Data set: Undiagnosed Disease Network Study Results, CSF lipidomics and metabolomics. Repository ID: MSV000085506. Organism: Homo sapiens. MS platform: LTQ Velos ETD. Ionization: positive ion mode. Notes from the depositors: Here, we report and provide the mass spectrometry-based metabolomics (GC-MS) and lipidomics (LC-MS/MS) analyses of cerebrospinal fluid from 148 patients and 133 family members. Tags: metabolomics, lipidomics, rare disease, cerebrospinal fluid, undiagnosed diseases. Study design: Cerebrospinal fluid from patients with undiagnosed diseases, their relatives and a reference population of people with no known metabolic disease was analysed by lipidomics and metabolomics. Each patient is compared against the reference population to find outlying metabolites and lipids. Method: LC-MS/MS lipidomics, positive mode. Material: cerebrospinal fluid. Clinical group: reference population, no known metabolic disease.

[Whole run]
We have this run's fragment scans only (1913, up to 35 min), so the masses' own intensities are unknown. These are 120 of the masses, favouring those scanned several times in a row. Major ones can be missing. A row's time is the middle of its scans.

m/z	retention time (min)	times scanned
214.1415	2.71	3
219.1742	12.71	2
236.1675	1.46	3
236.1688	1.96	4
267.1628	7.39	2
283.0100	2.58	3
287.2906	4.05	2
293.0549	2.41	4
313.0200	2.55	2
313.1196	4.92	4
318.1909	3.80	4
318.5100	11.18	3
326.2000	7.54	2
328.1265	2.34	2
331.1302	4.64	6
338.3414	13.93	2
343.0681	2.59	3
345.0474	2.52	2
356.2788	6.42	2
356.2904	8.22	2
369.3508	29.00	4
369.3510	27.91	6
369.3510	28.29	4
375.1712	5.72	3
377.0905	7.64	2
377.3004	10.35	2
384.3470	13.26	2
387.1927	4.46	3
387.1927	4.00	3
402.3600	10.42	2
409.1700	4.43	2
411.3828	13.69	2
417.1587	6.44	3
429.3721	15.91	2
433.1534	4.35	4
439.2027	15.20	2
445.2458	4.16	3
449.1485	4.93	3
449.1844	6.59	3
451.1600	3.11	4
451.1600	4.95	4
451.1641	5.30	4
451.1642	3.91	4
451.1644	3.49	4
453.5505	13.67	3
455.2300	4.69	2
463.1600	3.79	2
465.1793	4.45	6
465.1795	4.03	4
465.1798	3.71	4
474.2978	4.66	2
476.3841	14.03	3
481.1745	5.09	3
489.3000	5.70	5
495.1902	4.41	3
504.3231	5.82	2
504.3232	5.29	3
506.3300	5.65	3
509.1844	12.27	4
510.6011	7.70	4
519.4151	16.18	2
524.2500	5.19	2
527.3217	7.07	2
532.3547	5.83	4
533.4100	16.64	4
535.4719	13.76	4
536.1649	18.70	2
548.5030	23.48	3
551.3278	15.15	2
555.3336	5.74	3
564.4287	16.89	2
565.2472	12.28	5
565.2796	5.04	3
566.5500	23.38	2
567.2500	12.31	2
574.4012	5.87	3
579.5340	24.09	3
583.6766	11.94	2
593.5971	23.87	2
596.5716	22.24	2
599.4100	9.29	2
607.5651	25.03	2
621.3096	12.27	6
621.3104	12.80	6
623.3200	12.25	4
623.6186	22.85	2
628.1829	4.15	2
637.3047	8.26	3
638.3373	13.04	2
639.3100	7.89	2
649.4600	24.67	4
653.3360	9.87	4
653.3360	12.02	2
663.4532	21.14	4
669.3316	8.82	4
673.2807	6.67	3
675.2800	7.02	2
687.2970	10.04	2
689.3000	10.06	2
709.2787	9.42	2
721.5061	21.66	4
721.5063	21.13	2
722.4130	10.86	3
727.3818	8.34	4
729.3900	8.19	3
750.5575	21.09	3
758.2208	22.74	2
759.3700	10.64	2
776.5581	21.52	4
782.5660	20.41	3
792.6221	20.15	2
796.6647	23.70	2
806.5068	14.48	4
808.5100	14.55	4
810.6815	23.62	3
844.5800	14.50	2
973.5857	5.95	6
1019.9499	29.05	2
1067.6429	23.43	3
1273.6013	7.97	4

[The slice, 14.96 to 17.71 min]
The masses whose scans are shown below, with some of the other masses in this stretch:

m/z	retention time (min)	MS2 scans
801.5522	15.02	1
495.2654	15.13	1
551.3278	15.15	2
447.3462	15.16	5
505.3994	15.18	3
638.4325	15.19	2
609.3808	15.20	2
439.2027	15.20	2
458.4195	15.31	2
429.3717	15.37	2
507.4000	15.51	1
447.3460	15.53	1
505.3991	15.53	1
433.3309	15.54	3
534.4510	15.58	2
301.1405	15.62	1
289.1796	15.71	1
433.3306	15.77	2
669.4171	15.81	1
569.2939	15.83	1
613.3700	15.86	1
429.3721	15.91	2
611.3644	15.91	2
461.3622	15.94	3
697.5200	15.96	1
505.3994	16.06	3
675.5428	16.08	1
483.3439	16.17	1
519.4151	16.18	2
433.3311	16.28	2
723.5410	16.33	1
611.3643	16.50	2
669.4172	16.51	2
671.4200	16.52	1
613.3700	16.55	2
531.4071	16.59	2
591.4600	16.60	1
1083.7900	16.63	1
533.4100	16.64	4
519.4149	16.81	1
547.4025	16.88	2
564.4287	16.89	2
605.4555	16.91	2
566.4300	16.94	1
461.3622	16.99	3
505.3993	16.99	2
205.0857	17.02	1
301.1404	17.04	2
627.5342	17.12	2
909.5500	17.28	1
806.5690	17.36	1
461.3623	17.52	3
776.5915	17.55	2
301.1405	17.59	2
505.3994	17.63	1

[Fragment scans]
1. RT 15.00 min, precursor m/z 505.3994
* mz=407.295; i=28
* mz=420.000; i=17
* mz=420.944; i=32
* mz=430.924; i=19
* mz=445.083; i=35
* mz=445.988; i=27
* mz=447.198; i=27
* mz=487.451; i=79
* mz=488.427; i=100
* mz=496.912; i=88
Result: Ion formula probably C30H53N2O4+. This scan alone may not settle the call. Some main peaks are unassigned, so the spectrum may be mixed.

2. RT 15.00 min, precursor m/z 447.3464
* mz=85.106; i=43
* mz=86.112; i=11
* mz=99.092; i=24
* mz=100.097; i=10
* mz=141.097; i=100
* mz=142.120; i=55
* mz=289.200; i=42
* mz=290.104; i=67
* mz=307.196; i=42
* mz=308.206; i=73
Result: Ion formula probably C28H47O4+. This scan alone may not settle the call. Some main peaks are unassigned, so the spectrum may be mixed.

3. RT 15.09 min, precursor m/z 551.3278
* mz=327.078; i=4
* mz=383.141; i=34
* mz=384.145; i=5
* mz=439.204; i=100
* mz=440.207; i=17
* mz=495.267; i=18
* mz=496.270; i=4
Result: [M+H]+ of C34H47O4P; best candidate, uncertain: bis(2,4-ditert-butylphenyl) phenyl phosphate, CC(C)(C)c1ccc(OP(=O)(Oc2ccccc2)Oc2ccc(C(C)(C)C)cc2C(C)(C)C)c(C(C)(C)C)c1. Likely class: Organic phosphoric acids and derivatives.
Peak assignments: 383.141: C22H24O4P+; 439.204: C26H32O4P+; 495.267: C30H40O4P+ loss of C4H8
Candidates for C34H47O4P [M+H]+, with the chance of each: bis(2,4-ditert-butylphenyl) phenyl phosphate, CC(C)(C)c1ccc(OP(=O)(Oc2ccccc2)Oc2ccc(C(C)(C)C)cc2C(C)(C)C)c(C(C)(C)C)c1 (54%); none of these (46%)

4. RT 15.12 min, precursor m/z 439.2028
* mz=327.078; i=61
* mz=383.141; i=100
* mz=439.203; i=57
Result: C26H32O4P+; most likely C26H31O4P as [M+H]+. No structure assigned.
Peak assignments: 327.078: C18H16O4P+; 383.141: C22H24O4P+ loss of C4H8; 439.203: precursor

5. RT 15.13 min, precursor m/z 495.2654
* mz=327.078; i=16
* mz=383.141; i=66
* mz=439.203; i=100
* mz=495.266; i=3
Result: [M+H]+ of C30H39O4P; best candidate, uncertain: tris(4-tert-butylphenyl) phosphate, CC(C)(C)c1ccc(OP(=O)(Oc2ccc(C(C)(C)C)cc2)Oc2ccc(C(C)(C)C)cc2)cc1. Likely class: Organic phosphoric acids and derivatives.
Peak assignments: 327.078: C18H16O4P+; 383.141: C22H24O4P+; 439.203: C26H32O4P+ loss of C4H8; 495.266: precursor
Candidates for C30H39O4P [M+H]+, with the chance of each: tris(4-tert-butylphenyl) phosphate, CC(C)(C)c1ccc(OP(=O)(Oc2ccc(C(C)(C)C)cc2)Oc2ccc(C(C)(C)C)cc2)cc1 (53%); Tris(tert-butylphenyl) phosphate, CC(C)(C)c1ccccc1OP(=O)(Oc1ccccc1C(C)(C)C)Oc1ccccc1C(C)(C)C (9%); tris[4-(2-methylpropyl)phenyl] phosphate, CC(C)Cc1ccc(OP(=O)(Oc2ccc(CC(C)C)cc2)Oc2ccc(CC(C)C)cc2)cc1 (6%); none of these (32%)

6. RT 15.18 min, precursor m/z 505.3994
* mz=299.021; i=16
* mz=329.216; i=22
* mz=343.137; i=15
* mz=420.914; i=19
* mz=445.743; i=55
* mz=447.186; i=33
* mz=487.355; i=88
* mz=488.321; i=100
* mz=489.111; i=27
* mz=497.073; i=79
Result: Ion formula probably C30H53N2O4+. This scan alone may not settle the call. Some main peaks are unassigned, so the spectrum may be mixed.

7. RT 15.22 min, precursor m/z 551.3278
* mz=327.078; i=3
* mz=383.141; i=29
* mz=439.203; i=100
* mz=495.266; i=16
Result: [M+H]+ of C34H47O4P; best candidate, uncertain: bis(2,4-ditert-butylphenyl) phenyl phosphate, CC(C)(C)c1ccc(OP(=O)(Oc2ccccc2)Oc2ccc(C(C)(C)C)cc2C(C)(C)C)c(C(C)(C)C)c1. Likely class: Organic phosphoric acids and derivatives.
Peak assignments: 383.141: C22H24O4P+; 439.203: C26H32O4P+; 495.266: C30H40O4P+ loss of C4H8
Candidates for C34H47O4P [M+H]+, with the chance of each: bis(2,4-ditert-butylphenyl) phenyl phosphate, CC(C)(C)c1ccc(OP(=O)(Oc2ccccc2)Oc2ccc(C(C)(C)C)cc2C(C)(C)C)c(C(C)(C)C)c1 (55%); none of these (45%)

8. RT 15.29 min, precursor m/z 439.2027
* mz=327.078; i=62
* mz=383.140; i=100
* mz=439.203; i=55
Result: C26H32O4P+; most likely C26H31O4P as [M+H]+. No structure assigned.
Peak assignments: 327.078: C18H16O4P+; 383.140: C22H24O4P+ loss of C4H8; 439.203: precursor

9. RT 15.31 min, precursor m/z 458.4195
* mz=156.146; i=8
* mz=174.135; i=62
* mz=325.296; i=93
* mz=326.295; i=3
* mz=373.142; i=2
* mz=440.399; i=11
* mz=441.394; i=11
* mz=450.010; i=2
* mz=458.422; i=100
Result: Ion formula probably C27H56NO4+.

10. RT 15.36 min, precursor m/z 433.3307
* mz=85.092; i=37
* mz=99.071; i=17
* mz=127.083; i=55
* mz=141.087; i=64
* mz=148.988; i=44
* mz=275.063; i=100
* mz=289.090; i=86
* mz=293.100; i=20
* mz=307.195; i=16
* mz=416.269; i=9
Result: Ion formula probably C27H45O4+. This scan alone may not settle the call. Some main peaks are unassigned, so the spectrum may be mixed.

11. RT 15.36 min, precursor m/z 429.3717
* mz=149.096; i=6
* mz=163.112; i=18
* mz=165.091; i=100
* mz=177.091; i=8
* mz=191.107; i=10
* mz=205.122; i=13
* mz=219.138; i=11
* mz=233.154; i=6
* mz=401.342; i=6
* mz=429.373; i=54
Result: Composition C29H49O2+; not identified further. Likely class: Prenol lipids.
Peak assignments: 149.096: C10H13O+; 163.112: C11H15O+; 165.091: C10H13O2+; 177.091: C11H13O2+; 191.107: C12H15O2+; 205.122: C13H17O2+; 219.138: C14H19O2+; 233.154: C15H21O2+; 401.342: C27H45O2+ loss of C2H4; 429.373: precursor

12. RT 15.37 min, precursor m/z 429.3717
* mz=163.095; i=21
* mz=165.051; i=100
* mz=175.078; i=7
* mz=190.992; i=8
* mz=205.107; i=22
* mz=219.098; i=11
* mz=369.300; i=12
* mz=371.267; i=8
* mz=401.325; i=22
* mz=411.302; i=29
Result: Composition C29H49O2+; not identified further. This scan alone may not settle the call. Some main peaks are unassigned, so the spectrum may be mixed.

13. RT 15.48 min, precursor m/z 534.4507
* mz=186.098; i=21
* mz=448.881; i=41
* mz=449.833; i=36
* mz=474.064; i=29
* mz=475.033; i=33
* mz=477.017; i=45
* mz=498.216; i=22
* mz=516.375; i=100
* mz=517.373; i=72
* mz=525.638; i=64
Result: Ion formula probably C33H60NO4+. This scan alone may not settle the call. Some main peaks are unassigned, so the spectrum may be mixed.

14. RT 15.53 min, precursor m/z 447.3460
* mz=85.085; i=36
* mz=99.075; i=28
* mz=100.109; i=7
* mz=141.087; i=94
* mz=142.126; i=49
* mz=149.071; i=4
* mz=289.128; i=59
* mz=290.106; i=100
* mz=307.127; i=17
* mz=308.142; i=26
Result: Ion formula probably C28H47O4+. This scan alone may not settle the call. Some main peaks are unassigned, so the spectrum may be mixed.

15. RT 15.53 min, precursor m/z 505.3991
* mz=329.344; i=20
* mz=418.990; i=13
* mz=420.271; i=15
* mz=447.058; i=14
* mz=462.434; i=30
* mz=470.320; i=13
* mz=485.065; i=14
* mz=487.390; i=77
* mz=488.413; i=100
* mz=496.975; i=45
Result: Ion formula probably C30H53N2O4+. This scan alone may not settle the call. Some main peaks are unassigned, so the spectrum may be mixed.

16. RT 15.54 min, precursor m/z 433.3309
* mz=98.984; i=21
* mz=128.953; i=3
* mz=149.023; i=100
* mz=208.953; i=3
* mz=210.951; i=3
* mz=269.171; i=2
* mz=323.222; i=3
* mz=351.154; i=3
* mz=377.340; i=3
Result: Ion formula probably C27H45O4+.
Peak assignments: 149.023: C8H5O3+
Candidates for C27H44O4 [M+H]+, with the chance of each: 2-O-decyl 1-O-nonyl benzene-1,2-dicarboxylate, CCCCCCCCCCOC(=O)c1ccccc1C(=O)OCCCCCCCCC (16%); none of these (84%)

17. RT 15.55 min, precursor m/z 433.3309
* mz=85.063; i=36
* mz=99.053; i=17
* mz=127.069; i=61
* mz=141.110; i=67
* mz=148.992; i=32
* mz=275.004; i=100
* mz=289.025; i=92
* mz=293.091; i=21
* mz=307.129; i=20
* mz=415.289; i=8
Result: Ion formula probably C27H45O4+. This scan alone may not settle the call. Some main peaks are unassigned, so the spectrum may be mixed.

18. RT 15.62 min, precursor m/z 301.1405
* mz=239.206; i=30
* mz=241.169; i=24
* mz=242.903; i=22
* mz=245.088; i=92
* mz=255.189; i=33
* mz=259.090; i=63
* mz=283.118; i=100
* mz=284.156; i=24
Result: Composition C16H22NaO4+; not identified further. Another ion of the same compound would help confirm this.

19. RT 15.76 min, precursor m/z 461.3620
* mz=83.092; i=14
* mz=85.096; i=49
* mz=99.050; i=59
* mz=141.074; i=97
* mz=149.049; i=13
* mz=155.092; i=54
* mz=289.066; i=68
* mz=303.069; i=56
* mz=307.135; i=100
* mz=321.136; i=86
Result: Ion formula probably C29H49O4+. This scan alone may not settle the call. Some main peaks are unassigned, so the spectrum may be mixed.

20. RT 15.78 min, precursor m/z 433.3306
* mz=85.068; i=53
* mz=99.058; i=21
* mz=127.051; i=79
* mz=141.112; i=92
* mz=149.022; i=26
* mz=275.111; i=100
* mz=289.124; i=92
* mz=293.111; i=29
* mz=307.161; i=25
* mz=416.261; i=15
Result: Ion formula probably C27H45O4+. This scan alone may not settle the call. Some main peaks are unassigned, so the spectrum may be mixed.

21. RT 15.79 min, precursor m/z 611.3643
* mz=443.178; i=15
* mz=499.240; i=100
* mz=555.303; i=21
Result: Ion formula probably C40H52O3P+. Likely class: Benzene and substituted derivatives.
Peak assignments: 443.178: C28H28O3P+; 499.240: C32H36O3P+; 555.303: C36H44O3P+ loss of C4H8
Candidates for C40H51O3P [M+H]+, with the chance of each: CC(C)(C)c1ccc(OP(Oc2ccc(-c3ccccc3)cc2)Oc2ccc(C(C)(C)C)cc2C(C)(C)C)c(C(C)(C)C)c1 (in silico) (10%); none of these (90%)

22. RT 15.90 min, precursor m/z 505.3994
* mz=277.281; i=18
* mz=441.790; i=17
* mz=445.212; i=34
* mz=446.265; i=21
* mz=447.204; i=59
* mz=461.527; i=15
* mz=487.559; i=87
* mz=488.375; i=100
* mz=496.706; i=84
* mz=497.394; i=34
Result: Ion formula probably C30H53N2O4+. Some main peaks are unassigned, so the spectrum may be mixed.

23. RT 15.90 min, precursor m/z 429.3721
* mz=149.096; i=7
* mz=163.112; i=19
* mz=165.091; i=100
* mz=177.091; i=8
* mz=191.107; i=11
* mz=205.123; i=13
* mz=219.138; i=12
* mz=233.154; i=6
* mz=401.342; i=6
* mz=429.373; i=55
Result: Composition C29H49O2+; not identified further. Likely class: Prenol lipids.
Peak assignments: 149.096: C10H13O+; 163.112: C11H15O+; 165.091: C10H13O2+; 177.091: C11H13O2+; 191.107: C12H15O2+; 205.123: C13H17O2+; 219.138: C14H19O2+; 233.154: C15H21O2+; 401.342: C27H45O2+ loss of C2H4; 429.373: precursor

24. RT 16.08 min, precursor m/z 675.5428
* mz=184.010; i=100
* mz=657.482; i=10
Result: Ion formula probably C37H76N2O6P+. This scan alone may not settle the call.

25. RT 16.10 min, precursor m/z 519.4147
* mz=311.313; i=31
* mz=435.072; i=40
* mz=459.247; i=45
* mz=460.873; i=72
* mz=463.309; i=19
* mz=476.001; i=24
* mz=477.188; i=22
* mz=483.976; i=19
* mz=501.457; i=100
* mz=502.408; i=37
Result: Ion formula probably C31H55N2O4+. This scan alone may not settle the call. Some main peaks are unassigned, so the spectrum may be mixed.

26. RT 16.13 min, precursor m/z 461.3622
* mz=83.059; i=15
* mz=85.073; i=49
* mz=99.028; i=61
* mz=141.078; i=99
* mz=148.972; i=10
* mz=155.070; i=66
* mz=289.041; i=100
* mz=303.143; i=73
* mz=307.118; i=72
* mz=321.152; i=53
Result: Composition C29H49O4+; not identified further. This scan alone may not settle the call. Some main peaks are unassigned, so the spectrum may be mixed.

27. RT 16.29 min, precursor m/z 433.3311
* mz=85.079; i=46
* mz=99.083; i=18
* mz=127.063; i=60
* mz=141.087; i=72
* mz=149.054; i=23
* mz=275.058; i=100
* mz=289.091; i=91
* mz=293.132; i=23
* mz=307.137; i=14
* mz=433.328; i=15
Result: Ion formula probably C27H45O4+. This scan alone may not settle the call. Some main peaks are unassigned, so the spectrum may be mixed.

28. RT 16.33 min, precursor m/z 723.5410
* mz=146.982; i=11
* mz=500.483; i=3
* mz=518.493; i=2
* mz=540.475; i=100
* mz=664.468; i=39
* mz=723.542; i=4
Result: Tentatively the lipid SM 34:2;O2 (C39H77N2O6P, [M+Na]+).
Peak assignments: 146.982: C2H5NaO4P+; 540.475: C34H63NNaO2+; 664.468: C36H68NNaO6P+ loss of C3H9N; 723.542: precursor

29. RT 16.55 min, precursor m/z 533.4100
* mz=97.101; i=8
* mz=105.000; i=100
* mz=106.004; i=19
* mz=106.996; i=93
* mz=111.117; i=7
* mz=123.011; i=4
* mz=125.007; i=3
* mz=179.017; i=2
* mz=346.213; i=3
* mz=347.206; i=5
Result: Small ions: 111.117 C8H15+, 97.101 C7H13+.

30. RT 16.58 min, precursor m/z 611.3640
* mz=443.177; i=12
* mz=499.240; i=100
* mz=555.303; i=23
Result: Ion formula probably C40H52O3P+. Likely class: Benzene and substituted derivatives.
Peak assignments: 443.177: C28H28O3P+; 499.240: C32H36O3P+; 555.303: C36H44O3P+ loss of C4H8
Candidates for C40H51O3P [M+H]+, with the chance of each: CC(C)(C)c1ccc(OP(Oc2ccc(-c3ccccc3)cc2)Oc2ccc(C(C)(C)C)cc2C(C)(C)C)c(C(C)(C)C)c1 (in silico) (10%); none of these (90%)

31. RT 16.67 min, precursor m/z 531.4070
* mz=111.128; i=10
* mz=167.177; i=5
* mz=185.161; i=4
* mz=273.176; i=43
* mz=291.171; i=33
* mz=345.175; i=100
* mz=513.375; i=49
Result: Ion formula probably C30H59O5S+. This scan alone may not settle the call. Some main peaks are unassigned, so the spectrum may be mixed.

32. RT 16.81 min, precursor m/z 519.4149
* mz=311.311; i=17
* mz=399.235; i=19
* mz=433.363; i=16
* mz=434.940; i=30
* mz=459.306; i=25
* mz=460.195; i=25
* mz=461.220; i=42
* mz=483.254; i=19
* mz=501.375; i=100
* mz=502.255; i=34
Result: Ion formula probably C31H55N2O4+. This scan alone may not settle the call. Some main peaks are unassigned, so the spectrum may be mixed.

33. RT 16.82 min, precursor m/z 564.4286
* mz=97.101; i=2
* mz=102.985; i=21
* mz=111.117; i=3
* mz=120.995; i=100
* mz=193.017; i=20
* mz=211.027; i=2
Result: Composition C30H62NO6S+; not identified further.
Peak assignments: 102.985: C3H3O2S+; 120.995: C3H5O3S+; 193.017: C6H9O5S+

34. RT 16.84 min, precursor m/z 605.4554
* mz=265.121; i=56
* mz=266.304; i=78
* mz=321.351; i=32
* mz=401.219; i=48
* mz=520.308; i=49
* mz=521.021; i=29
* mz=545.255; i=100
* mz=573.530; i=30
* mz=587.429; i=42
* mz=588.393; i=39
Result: Ion formula probably C40H61O4+. This scan alone may not settle the call.

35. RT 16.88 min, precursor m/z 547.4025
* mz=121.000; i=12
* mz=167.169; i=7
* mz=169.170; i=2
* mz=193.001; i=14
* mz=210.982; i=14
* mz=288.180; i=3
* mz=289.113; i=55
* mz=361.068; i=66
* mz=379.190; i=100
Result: Ion formula probably C30H59O6S+. This scan alone may not settle the call. Some main peaks are unassigned, so the spectrum may be mixed.

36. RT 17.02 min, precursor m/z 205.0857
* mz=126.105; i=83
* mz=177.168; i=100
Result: Ion formula probably C12H13O3+. This scan alone may not settle the call.

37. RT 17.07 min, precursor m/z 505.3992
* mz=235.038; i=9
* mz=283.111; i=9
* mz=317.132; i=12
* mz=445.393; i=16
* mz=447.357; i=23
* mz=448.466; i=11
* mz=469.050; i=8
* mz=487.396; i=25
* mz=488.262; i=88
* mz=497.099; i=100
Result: Ion formula probably C30H53N2O4+. This scan alone may not settle the call.

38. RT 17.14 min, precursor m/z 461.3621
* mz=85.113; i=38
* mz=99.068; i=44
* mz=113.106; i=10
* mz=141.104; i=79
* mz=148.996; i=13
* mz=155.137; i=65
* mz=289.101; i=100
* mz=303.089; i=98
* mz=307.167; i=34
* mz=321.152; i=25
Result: Ion formula probably C29H49O4+. This scan alone may not settle the call. Some main peaks are unassigned, so the spectrum may be mixed.

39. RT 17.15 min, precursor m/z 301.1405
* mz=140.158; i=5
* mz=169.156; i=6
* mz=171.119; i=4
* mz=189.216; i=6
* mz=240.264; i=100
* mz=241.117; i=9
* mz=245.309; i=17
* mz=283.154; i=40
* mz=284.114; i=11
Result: Composition C16H22NaO4+; not identified further. Another ion of the same compound would help confirm this.

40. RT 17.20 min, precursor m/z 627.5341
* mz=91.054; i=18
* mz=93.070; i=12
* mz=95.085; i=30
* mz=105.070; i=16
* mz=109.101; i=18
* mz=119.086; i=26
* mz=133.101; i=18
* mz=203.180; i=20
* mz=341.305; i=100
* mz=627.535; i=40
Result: Composition C41H71O4+; not identified further. Likely class: Glycerolipids.
Peak assignments: 91.054: C7H7+; 93.070: C7H9+; 95.085: C7H11+; 105.070: C8H9+; 109.101: C8H13+; 119.086: C9H11+; 133.101: C10H13+; 203.180: C15H23+; 341.305: C21H41O3+; 627.535: precursor

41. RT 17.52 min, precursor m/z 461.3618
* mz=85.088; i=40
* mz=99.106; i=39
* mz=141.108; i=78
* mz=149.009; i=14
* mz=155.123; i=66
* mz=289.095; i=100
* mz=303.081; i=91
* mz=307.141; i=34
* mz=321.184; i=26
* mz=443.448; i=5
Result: Composition C29H49O4+; not identified further. This scan alone may not settle the call. Some main peaks are unassigned, so the spectrum may be mixed.

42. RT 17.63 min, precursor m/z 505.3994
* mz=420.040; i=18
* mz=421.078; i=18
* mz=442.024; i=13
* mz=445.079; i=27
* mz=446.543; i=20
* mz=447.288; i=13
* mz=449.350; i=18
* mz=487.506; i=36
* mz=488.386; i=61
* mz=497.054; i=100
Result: Ion formula probably C30H53N2O4+. This scan alone may not settle the call. Some main peaks are unassigned, so the spectrum may be mixed.

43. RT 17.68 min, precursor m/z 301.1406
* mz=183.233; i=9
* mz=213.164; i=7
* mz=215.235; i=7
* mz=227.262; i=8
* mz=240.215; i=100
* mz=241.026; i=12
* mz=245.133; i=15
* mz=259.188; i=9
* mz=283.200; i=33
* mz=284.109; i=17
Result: Ion formula probably C16H22NaO4+. This scan alone may not settle the call.

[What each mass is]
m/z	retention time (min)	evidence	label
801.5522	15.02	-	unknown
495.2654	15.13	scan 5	tentatively tris(4-tert-butylphenyl) phosphate, C30H39O4P [M+H]+, usually a lab contaminant
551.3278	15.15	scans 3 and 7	tentatively bis(2,4-ditert-butylphenyl) phenyl phosphate, C34H47O4P [M+H]+, usually a lab contaminant
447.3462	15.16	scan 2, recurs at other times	tentatively C28H47O4+ (the spectrum may be mixed) (perhaps background, or a peak's tail)
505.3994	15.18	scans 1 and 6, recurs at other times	tentatively C30H53N2O4+ (the spectrum may be mixed) (perhaps background, or a peak's tail)
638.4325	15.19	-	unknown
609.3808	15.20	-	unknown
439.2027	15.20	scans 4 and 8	probably C26H31O4P [M+H]+
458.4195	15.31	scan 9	tentatively C27H56NO4+
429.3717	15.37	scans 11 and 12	C29H49O2+
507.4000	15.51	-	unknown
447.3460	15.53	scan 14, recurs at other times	tentatively C28H47O4+ (the spectrum may be mixed) (perhaps background, or a peak's tail)
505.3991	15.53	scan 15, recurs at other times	tentatively C30H53N2O4+ (the spectrum may be mixed) (perhaps background, or a peak's tail)
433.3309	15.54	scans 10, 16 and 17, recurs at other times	tentatively C27H45O4+ (the spectrum may be mixed) (perhaps background, or a peak's tail)
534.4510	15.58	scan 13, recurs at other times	tentatively C33H60NO4+ (the spectrum may be mixed) (perhaps background, or a peak's tail)
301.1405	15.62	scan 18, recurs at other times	probably C16H22NaO4+ (perhaps background, or a peak's tail)
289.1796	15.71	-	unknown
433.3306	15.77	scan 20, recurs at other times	tentatively C27H45O4+ (the spectrum may be mixed) (perhaps background, or a peak's tail)
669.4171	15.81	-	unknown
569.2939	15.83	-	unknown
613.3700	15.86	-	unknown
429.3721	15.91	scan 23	C29H49O2+
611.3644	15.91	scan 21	tentatively C40H52O3P+
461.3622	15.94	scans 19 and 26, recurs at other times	tentatively C29H49O4+ (the spectrum may be mixed) (perhaps background, or a peak's tail)
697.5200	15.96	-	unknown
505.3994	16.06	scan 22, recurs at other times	tentatively C30H53N2O4+ (the spectrum may be mixed) (perhaps background, or a peak's tail)
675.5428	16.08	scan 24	tentatively C37H76N2O6P+
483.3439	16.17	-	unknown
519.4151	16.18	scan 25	tentatively C31H55N2O4+ (the spectrum may be mixed)
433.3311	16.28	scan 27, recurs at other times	tentatively C27H45O4+ (the spectrum may be mixed) (perhaps background, or a peak's tail)
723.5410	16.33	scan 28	tentatively SM 34:2;O2, C39H77N2O6P [M+Na]+
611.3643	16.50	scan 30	tentatively C40H52O3P+
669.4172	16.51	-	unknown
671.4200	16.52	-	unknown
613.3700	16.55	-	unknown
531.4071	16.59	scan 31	tentatively C30H59O5S+ (the spectrum may be mixed)
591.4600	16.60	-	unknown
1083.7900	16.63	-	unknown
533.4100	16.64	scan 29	unknown
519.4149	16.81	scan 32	tentatively C31H55N2O4+ (the spectrum may be mixed)
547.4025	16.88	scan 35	tentatively C30H59O6S+ (the spectrum may be mixed)
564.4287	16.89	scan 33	C30H62NO6S+
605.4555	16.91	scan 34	tentatively C40H61O4+
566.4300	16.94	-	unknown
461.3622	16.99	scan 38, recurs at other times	tentatively C29H49O4+ (the spectrum may be mixed) (perhaps background, or a peak's tail)
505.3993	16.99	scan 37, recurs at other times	tentatively C30H53N2O4+ (perhaps background, or a peak's tail)
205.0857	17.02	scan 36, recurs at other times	tentatively C12H13O3+ (perhaps background, or a peak's tail)
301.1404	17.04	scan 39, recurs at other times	probably C16H22NaO4+ (perhaps background, or a peak's tail)
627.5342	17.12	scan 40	C41H71O4+
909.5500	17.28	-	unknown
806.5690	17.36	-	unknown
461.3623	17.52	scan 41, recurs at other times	probably C29H49O4+ (the spectrum may be mixed) (perhaps background, or a peak's tail)
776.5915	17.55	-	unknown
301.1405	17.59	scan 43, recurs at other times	tentatively C16H22NaO4+ (perhaps background, or a peak's tail)
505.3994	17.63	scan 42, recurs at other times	tentatively C30H53N2O4+ (the spectrum may be mixed) (perhaps background, or a peak's tail)